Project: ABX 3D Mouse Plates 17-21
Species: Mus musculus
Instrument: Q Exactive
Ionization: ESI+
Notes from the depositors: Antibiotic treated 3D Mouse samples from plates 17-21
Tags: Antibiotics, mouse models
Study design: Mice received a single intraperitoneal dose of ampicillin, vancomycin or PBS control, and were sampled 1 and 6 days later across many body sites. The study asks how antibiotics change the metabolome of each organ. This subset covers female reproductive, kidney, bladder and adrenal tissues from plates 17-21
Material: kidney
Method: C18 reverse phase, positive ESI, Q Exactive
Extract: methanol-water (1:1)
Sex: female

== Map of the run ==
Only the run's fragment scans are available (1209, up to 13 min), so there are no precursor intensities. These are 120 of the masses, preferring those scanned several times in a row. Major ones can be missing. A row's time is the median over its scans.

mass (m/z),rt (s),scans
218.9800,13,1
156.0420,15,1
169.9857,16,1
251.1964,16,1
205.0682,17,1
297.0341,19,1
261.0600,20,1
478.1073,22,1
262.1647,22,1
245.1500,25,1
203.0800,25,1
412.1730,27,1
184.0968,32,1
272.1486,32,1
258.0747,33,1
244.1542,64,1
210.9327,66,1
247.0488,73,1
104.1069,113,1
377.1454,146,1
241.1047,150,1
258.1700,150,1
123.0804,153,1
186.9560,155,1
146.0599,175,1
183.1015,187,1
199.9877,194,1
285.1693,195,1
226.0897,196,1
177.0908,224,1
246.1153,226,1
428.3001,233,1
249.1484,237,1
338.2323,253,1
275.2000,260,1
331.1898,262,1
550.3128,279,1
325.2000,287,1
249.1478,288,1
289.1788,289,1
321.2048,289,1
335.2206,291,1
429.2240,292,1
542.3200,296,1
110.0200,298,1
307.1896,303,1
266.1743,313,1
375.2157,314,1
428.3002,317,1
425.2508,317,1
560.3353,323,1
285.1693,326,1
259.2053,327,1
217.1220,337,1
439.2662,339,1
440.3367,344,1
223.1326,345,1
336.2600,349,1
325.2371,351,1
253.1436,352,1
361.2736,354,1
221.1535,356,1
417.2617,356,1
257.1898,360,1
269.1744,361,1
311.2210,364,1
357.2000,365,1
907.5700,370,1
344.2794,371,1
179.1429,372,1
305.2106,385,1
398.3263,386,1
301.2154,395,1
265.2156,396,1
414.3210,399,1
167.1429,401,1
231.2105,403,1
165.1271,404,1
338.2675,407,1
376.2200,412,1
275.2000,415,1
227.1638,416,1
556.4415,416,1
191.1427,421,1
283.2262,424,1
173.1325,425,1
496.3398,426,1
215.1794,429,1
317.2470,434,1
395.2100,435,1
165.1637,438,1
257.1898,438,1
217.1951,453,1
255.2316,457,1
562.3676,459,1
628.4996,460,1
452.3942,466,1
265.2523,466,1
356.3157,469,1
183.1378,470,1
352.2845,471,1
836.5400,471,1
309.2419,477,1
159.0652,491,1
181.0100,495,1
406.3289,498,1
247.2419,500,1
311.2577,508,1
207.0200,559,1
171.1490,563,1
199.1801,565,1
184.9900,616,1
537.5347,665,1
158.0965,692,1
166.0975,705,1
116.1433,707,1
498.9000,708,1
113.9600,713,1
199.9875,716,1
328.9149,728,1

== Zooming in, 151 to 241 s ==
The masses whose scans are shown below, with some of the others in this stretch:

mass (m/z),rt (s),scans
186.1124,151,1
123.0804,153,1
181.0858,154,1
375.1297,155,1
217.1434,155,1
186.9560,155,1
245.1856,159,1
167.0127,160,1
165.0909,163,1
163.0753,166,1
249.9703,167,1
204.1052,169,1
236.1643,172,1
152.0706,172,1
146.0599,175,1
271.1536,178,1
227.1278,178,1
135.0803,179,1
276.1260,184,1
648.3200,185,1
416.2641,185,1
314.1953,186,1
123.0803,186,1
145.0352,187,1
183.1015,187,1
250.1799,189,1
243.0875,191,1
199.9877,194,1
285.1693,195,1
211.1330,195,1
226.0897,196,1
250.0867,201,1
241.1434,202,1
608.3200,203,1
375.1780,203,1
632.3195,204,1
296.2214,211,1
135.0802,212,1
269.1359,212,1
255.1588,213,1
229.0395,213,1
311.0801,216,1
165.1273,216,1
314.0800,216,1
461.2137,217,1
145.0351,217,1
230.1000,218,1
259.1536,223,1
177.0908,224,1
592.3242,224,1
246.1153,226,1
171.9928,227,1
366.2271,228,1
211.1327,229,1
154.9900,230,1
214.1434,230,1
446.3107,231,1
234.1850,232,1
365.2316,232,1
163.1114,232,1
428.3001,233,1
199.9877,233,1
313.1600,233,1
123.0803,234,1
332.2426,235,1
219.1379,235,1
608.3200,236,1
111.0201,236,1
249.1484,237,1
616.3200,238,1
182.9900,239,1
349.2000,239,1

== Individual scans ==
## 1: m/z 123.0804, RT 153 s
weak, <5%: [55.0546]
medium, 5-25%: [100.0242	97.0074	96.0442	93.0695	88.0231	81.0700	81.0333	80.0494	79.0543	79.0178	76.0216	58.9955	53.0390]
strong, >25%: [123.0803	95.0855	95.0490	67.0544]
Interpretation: C8H11O+; most likely C8H10O as [M+H]+. No structure assigned. (p = 0.81).
Peaks: 123.0803 C8H11O+ (precursor); 95.0855 C7H11+ loss of CO; 95.0490 C6H7O+ loss of C2H4; 93.0695 C7H9+ loss of CH2O; 81.0700 C6H9+ loss of C2H2O; 81.0333 C5H5O+ loss of C3H6; 79.0543 C6H7+ loss of C2H4O; 79.0178 C5H3O+ loss of C3H8; 67.0544 C5H7+ loss of C3H4O; 55.0546 C4H7+ loss of C4H4O; 53.0390 C4H5+ loss of C4H6O
Ranked candidates for C8H10O [M+H]+: 5% 4-Ethylphenol, CCc1ccc(O)cc1; 3% 2-Phenylethanol, OCCc1ccccc1; 3% 2-Ethylphenol, CCc1ccccc1O; 89% something else

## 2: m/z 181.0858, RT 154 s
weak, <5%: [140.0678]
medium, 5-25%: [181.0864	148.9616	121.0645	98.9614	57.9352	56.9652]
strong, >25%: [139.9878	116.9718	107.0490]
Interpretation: Tentative composition C10H13O3+. Some main peaks are unassigned, so the spectrum may be mixed.

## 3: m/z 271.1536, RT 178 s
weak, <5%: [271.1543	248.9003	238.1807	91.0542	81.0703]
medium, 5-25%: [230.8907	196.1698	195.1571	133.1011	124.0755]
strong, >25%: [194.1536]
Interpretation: By mass alone: 133.1011 C10H13+, 124.0755 C7H10NO+. No formula scored well. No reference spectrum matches.

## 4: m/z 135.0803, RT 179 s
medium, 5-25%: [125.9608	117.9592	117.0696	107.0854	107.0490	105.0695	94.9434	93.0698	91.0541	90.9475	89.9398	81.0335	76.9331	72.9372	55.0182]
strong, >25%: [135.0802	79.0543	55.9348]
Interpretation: The ion is C9H11O+. (p = 1.00).
Peaks: 135.0802 C9H11O+ (precursor); 117.0696 C9H9+ loss of H2O; 107.0854 C8H11+ loss of CO; 107.0490 C7H7O+ loss of C2H4; 105.0695 C8H9+ loss of CH2O; 93.0698 C7H9+ loss of C2H2O; 91.0541 C7H7+ loss of C2H4O; 81.0335 C5H5O+ loss of C4H6; 79.0543 C6H7+ loss of C3H4O; 55.0182 C3H3O+ loss of C6H8

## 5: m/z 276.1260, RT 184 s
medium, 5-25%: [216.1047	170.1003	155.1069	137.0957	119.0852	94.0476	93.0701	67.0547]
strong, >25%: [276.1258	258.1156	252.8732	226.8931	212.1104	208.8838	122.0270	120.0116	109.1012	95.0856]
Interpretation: Tentative composition C12H22NO4S+. (p = 0.74).
Peaks: 276.1258 C12H22NO4S+ (precursor); 258.1156 C12H20NO3S+ loss of H2O; 216.1047 C10H18NO2S+ loss of C2H4O2; 212.1104 C11H18NOS+ loss of CH2O2 + H2O; 170.1003 C9H16NS+ loss of C3H6O4; 155.1069 C9H15O2+ loss of C3H7NO2S; 137.0957 C9H13O+ loss of C3H9NO3S; 122.0270 C3H8NO2S+ loss of C9H14O2; 120.0116 C3H6NO2S+ loss of C9H16O2; 119.0852 C9H11+; 109.1012 C8H13+ loss of C4H9NO4S; 95.0856 C7H11+ loss of C5H11NO4S; 93.0701 C7H9+ loss of C5H13NO4S; 67.0547 C5H7+
Ranked candidates for C12H21NO4S [M+H]+: 10% O=C(O)CC1(CN2CCCS2(=O)=O)CCCCC1; 90% something else

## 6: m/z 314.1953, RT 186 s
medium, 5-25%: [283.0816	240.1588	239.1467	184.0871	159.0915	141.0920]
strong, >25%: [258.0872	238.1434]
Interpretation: By mass alone: 159.0915 C10H11N2+. Candidate ion formulas, none certain: C16H28NO5+ 0.36. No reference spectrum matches.

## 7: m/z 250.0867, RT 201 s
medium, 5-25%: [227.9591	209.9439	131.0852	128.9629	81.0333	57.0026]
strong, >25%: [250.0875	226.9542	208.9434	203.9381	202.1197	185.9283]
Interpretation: By mass alone: 81.0333 C5H5O+. No formula scored well. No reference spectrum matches.

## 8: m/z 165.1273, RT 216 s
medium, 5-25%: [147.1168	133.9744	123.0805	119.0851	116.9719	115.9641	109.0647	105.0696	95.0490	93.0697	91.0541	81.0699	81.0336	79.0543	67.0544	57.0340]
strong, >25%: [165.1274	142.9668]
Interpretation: The ion is C11H17O+. (p = 1.00).
Peaks: 165.1274 C11H17O+ (precursor); 147.1168 C11H15+ loss of H2O; 123.0805 C8H11O+ loss of C3H6; 119.0851 C9H11+ loss of C2H6O; 109.0647 C7H9O+ loss of C4H8; 105.0696 C8H9+ loss of C3H8O; 95.0490 C6H7O+ loss of C5H10; 93.0697 C7H9+ loss of C4H8O; 91.0541 C7H7+ loss of C4H10O; 81.0699 C6H9+ loss of C5H8O; 81.0336 C5H5O+ loss of C6H12; 79.0543 C6H7+ loss of C5H10O; 67.0544 C5H7+ loss of C6H10O; 57.0340 C3H5O+ loss of C8H12

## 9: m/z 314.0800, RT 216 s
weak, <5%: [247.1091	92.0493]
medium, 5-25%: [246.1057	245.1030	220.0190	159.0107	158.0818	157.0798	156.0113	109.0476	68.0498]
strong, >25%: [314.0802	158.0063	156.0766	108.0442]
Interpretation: Candidate ion formulas, none certain: C12H16N3O5S+ 0.70. If right, neutral C12H15N3O5S, [M+H]+. Assuming C12H16N3O5S+: assigned product ions: 156.0766 C6H10N3O2+, 156.0113 C6H6NO2S+, 108.0442 C6H6NO+, 92.0493 C6H6N+, 68.0498 C4H6N+. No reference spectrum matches.

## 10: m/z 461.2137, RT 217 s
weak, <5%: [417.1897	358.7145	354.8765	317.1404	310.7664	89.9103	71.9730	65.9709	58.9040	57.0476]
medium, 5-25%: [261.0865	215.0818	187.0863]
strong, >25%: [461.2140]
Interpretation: No formula scored well. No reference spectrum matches.

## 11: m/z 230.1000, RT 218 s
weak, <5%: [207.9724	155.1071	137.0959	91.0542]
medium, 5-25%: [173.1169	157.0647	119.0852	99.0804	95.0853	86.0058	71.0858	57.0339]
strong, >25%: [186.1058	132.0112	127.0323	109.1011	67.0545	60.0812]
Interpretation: By mass alone: 119.0852 C9H11+, 99.0804 C6H11O+, 71.0858 C5H11+, 67.0545 C5H7+, 60.0812 C3H10N+, 57.0339 C3H5O+. No formula scored well. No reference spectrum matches.

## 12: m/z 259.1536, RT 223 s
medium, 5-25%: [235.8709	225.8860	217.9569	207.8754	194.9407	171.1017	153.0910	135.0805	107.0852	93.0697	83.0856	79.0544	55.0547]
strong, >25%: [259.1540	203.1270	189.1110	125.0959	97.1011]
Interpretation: C13H23O5+; most likely C13H22O5 as [M+H]+. No structure assigned. (p = 0.84).
Peaks: 259.1540 C13H23O5+ (precursor); 203.1270 C10H19O4+ loss of C3H4O; 171.1017 C9H15O3+ loss of C4H8O2; 153.0910 C9H13O2+ loss of C4H10O3; 135.0805 C9H11O+; 125.0959 C8H13O+ loss of C5H10O4; 107.0852 C8H11+ loss of C5H12O5; 97.1011 C7H13+ loss of C6H10O5; 93.0697 C7H9+ loss of C6H14O5; 83.0856 C6H11+ loss of C7H12O5; 79.0544 C6H7+ loss of C7H16O5; 55.0547 C4H7+
Ranked candidates for C13H22O5 [M+H]+: 5% COC(=O)CCCCCCCC(=O)OCC1CO1 (in silico); 4% 9-[(3-methyloxiran-2-yl)methoxy]-9-oxononanoic acid, CC1OC1COC(=O)CCCCCCCC(=O)O; 3% 10-(oxiran-2-ylmethoxy)-10-oxodecanoic acid, O=C(O)CCCCCCCCC(=O)OCC1CO1; 88% something else

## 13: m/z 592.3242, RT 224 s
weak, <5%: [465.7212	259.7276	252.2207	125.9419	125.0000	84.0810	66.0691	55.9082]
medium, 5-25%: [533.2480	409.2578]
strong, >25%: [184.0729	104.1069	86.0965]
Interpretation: [M+H]+ of C28H50NO10P; a weak lead is 2-(prostaglandin H2)-glycero-3-phosphocholine, CCCCCC(O)C=CC1C2CC(OO2)C1CC=CCCCC(=O)OC(CO)COP(=O)([O-])OCC[N+](C)(C)C or something close to it. (p = 0.51). Likely class: Fatty Acyls.
Peaks: 409.2578 C23H37O6+ loss of C5H14NO4P; 184.0729 C5H15NO4P+; 125.0000 C2H6O4P+; 104.1069 C5H14NO+; 86.0965 C5H12N+
Ranked candidates for C28H50NO10P [M+H]+: 16% 2-(prostaglandin H2)-glycero-3-phosphocholine, CCCCCC(O)C=CC1C2CC(OO2)C1CC=CCCCC(=O)OC(CO)COP(=O)([O-])OCC[N+](C)(C)C; 12% 2-(prostaglandin E2)-glycero-3-phosphocholine, CCCCCC(O)C=CC1C(O)CC(=O)C1CC=CCCCC(=O)OC(CO)COP(=O)([O-])OCC[N+](C)(C)C; 72% something else

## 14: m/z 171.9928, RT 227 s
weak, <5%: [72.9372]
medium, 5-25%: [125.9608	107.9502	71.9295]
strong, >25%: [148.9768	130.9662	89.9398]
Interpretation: Likely inorganic or metal-containing ion. (p = 0.80)

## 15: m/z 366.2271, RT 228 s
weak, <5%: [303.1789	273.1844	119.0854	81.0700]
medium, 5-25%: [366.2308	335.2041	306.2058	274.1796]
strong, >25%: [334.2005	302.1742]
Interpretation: C20H32NO5+; most likely C20H31NO5 as [M+H]+. No structure assigned. (p = 0.95).
Peaks: 366.2308 C20H32NO5+ (precursor); 334.2005 C19H28NO4+ loss of CH4O; 306.2058 C18H28NO3+ loss of C2H4O2; 302.1742 C18H24NO3+; 274.1796 C17H24NO2+ loss of C3H8O3; 81.0700 C6H9+

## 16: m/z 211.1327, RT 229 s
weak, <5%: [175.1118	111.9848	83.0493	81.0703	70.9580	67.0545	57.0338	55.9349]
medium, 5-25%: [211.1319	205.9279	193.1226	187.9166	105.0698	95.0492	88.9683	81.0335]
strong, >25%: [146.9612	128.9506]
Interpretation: Tentative composition C12H19O3+. Some main peaks are unassigned, so the spectrum may be mixed.

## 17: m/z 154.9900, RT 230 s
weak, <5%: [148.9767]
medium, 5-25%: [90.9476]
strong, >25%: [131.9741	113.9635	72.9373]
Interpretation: Likely inorganic or metal-containing ion. (p = 0.80)

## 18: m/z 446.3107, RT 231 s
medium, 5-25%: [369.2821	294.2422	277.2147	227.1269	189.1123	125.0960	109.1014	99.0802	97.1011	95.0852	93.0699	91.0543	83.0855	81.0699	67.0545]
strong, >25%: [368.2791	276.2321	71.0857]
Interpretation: The ion is C23H44NO7+. This ion alone may not settle the call. (p = 0.90).
Peaks: 368.2791 C21H38NO4+ loss of C2H6O3; 294.2422 C18H32NO2+ loss of C5H12O5; 227.1269 C12H19O4+; 189.1123 C9H17O4+; 125.0960 C8H13O+; 109.1014 C8H13+; 99.0802 C6H11O+; 97.1011 C7H13+; 95.0852 C7H11+; 93.0699 C7H9+; 91.0543 C7H7+; 83.0855 C6H11+; 81.0699 C6H9+; 71.0857 C5H11+; 67.0545 C5H7+

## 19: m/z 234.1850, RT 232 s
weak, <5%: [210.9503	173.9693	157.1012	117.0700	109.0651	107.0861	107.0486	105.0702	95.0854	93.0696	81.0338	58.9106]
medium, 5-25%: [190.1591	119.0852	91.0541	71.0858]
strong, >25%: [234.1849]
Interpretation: The ion is C15H24NO+. (p = 0.98).
Peaks: 234.1849 C15H24NO+ (precursor); 190.1591 C13H20N+ loss of C2H4O; 157.1012 C12H13+; 119.0852 C9H11+ loss of C6H13NO; 117.0700 C9H9+ loss of C6H15NO; 109.0651 C7H9O+ loss of C8H15N; 107.0861 C8H11+ loss of C7H13NO; 107.0486 C7H7O+ loss of C8H17N; 105.0702 C8H9+ loss of C7H15NO; 95.0854 C7H11+ loss of C8H13NO; 93.0696 C7H9+ loss of C8H15NO; 91.0541 C7H7+ loss of C8H17NO; 81.0338 C5H5O+ loss of C10H19N; 71.0858 C5H11+ loss of C10H13NO

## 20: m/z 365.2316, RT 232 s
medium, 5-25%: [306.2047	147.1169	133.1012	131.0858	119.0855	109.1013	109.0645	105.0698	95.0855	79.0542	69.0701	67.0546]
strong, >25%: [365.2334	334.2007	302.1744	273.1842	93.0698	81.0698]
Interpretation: The ion is C21H33O5+.

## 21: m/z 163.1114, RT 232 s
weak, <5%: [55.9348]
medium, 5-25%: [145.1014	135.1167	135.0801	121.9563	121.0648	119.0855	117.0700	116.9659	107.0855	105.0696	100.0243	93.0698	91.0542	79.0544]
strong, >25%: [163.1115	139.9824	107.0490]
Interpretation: The ion is C11H15O+. (p = 0.98).
Peaks: 163.1115 C11H15O+ (precursor); 145.1014 C11H13+ loss of H2O; 135.1167 C10H15+ loss of CO; 135.0801 C9H11O+ loss of C2H4; 121.0648 C8H9O+ loss of C3H6; 119.0855 C9H11+ loss of C2H4O; 117.0700 C9H9+ loss of C2H6O; 107.0855 C8H11+ loss of C3H4O; 107.0490 C7H7O+ loss of C4H8; 105.0696 C8H9+ loss of C3H6O; 93.0698 C7H9+ loss of C4H6O; 91.0542 C7H7+ loss of C4H8O; 79.0544 C6H7+ loss of C5H8O

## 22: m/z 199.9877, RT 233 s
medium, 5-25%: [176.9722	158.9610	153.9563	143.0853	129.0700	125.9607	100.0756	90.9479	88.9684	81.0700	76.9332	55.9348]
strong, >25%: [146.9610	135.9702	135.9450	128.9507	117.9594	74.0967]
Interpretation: Likely inorganic or metal-containing ion. (p = 0.80)

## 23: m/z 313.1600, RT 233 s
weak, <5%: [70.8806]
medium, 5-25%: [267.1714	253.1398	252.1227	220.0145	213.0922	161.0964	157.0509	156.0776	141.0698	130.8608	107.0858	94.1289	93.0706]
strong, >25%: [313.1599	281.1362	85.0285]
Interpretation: Neutral losses: C2H4O2 to 253.1398. By mass alone: 141.0698 C11H9+, 107.0858 C8H11+, 85.0285 C4H5O2+. No formula scored well. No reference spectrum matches.

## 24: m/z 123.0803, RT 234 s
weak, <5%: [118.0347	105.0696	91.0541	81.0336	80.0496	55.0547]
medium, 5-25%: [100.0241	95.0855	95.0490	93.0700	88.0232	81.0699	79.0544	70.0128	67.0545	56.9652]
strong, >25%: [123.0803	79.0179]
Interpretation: C8H11O+; most likely C8H10O as [M+H]+. No structure assigned. (p = 0.86).
Peaks: 123.0803 C8H11O+ (precursor); 105.0696 C8H9+ loss of H2O; 95.0855 C7H11+ loss of CO; 95.0490 C6H7O+ loss of C2H4; 93.0700 C7H9+ loss of CH2O; 91.0541 C7H7+ loss of CH4O; 81.0699 C6H9+ loss of C2H2O; 81.0336 C5H5O+ loss of C3H6; 79.0544 C6H7+ loss of C2H4O; 79.0179 C5H3O+ loss of C3H8; 67.0545 C5H7+ loss of C3H4O; 55.0547 C4H7+ loss of C4H4O

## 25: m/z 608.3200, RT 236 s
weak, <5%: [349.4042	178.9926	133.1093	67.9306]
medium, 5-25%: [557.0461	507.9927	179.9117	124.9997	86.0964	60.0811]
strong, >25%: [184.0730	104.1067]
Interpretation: By mass alone: 104.1067 C5H14NO+, 86.0964 C5H12N+, 60.0811 C3H10N+. Candidate ion formulas, none certain: C28H51NO11P+ 0.27; C30H51NNaO8S+ 0.15. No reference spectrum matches.

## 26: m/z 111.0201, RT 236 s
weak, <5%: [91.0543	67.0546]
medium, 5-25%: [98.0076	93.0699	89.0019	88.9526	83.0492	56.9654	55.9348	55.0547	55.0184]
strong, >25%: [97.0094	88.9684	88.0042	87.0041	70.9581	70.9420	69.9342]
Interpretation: By mass alone: 55.0184 C3H3O+. No formula scored well. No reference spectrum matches.

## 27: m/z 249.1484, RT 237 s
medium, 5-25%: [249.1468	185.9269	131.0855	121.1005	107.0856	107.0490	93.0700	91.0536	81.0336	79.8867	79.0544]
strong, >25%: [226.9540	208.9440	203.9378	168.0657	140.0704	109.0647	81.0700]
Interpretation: Tentative composition C15H21O3+. This scan alone may not settle the call. Some main peaks are unassigned, so the spectrum may be mixed.

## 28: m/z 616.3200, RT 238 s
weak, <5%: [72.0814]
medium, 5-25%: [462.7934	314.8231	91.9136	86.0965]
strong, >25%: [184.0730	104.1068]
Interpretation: Tentative composition C28H52NNaO10P+. This ion alone may not settle the call. (p = 0.65).
Peaks: 104.1068 C5H14NO+; 86.0965 C5H12N+; 72.0814 C4H10N+

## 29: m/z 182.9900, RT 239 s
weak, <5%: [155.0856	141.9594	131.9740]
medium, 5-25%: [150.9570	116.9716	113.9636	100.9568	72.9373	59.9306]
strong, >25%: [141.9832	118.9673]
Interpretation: Likely inorganic or metal-containing ion. (p = 0.80)

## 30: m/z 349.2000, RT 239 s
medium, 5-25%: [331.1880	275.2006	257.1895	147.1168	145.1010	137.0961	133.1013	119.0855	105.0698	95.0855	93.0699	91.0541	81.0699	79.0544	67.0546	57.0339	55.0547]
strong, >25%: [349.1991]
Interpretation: C18H30NaO5+; most likely C18H30O5 as [M+Na]+. No structure assigned. (p = 0.79).
Peaks: 349.1991 C18H30NaO5+ (precursor); 331.1880 C18H28NaO4+ loss of H2O; 275.2006 C18H27O2+; 257.1895 C18H25O+; 147.1168 C11H15+; 145.1010 C11H13+; 137.0961 C9H13O+; 133.1013 C10H13+; 119.0855 C9H11+; 105.0698 C8H9+; 95.0855 C7H11+; 93.0699 C7H9+; 91.0541 C7H7+; 81.0699 C6H9+; 79.0544 C6H7+; 67.0546 C5H7+; 57.0339 C3H5O+; 55.0547 C4H7+

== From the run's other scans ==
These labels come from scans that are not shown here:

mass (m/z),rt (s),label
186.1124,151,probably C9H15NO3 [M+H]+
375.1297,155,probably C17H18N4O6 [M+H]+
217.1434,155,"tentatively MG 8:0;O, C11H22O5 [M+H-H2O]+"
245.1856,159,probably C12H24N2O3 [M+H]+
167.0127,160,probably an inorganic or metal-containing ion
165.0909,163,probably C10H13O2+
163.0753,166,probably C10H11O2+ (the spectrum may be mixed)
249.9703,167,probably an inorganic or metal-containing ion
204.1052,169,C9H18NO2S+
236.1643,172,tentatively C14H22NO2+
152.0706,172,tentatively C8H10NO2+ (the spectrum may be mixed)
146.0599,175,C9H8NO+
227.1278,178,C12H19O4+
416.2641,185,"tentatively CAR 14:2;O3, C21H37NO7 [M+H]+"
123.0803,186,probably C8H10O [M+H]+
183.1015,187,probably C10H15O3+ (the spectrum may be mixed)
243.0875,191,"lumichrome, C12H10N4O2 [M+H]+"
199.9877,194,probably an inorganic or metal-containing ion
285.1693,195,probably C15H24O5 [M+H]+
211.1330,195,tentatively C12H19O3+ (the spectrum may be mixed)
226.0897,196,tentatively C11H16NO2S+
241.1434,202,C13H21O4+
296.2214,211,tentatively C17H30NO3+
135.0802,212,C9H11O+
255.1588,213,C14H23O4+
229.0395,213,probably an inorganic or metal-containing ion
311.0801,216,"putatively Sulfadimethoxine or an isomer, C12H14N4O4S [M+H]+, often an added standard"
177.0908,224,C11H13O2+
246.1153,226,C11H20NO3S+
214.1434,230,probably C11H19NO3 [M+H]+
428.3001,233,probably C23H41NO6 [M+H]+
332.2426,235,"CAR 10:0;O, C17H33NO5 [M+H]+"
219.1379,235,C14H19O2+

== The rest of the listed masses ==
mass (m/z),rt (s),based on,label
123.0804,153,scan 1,probably C8H10O [M+H]+
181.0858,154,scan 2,tentatively C10H13O3+ (the spectrum may be mixed)
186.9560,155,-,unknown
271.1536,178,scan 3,unknown
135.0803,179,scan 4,C9H11O+
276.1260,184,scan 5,tentatively C12H22NO4S+
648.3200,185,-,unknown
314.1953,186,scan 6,unknown
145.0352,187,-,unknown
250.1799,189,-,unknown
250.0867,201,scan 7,unknown
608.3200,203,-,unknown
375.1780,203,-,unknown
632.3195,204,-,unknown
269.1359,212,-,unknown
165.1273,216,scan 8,C11H17O+
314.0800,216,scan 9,unknown
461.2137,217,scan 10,unknown
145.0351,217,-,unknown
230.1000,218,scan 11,unknown
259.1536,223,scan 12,probably C13H22O5 [M+H]+
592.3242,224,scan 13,"tentatively 2-(prostaglandin H2)-glycero-3-phosphocholine or an isomer, C28H50NO10P [M+H]+"
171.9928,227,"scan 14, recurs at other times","probably an inorganic or metal-containing ion (perhaps background, or a peak's tail)"
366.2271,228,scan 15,probably C20H31NO5 [M+H]+
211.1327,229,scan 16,tentatively C12H19O3+ (the spectrum may be mixed)
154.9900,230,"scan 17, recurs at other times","probably an inorganic or metal-containing ion (perhaps background, or a peak's tail)"
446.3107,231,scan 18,probably C23H44NO7+
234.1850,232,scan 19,C15H24NO+
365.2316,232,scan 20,probably C21H33O5+
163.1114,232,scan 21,C11H15O+
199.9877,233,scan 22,probably an inorganic or metal-containing ion
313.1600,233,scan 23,unknown
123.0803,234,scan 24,probably C8H10O [M+H]+
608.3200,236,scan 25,unknown
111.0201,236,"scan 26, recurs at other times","unknown (perhaps background, or a peak's tail)"
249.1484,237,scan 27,tentatively C15H21O3+ (the spectrum may be mixed)
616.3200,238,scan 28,tentatively C28H52NNaO10P+
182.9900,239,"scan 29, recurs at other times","probably an inorganic or metal-containing ion (perhaps background, or a peak's tail)"
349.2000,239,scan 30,probably C18H30O5 [M+Na]+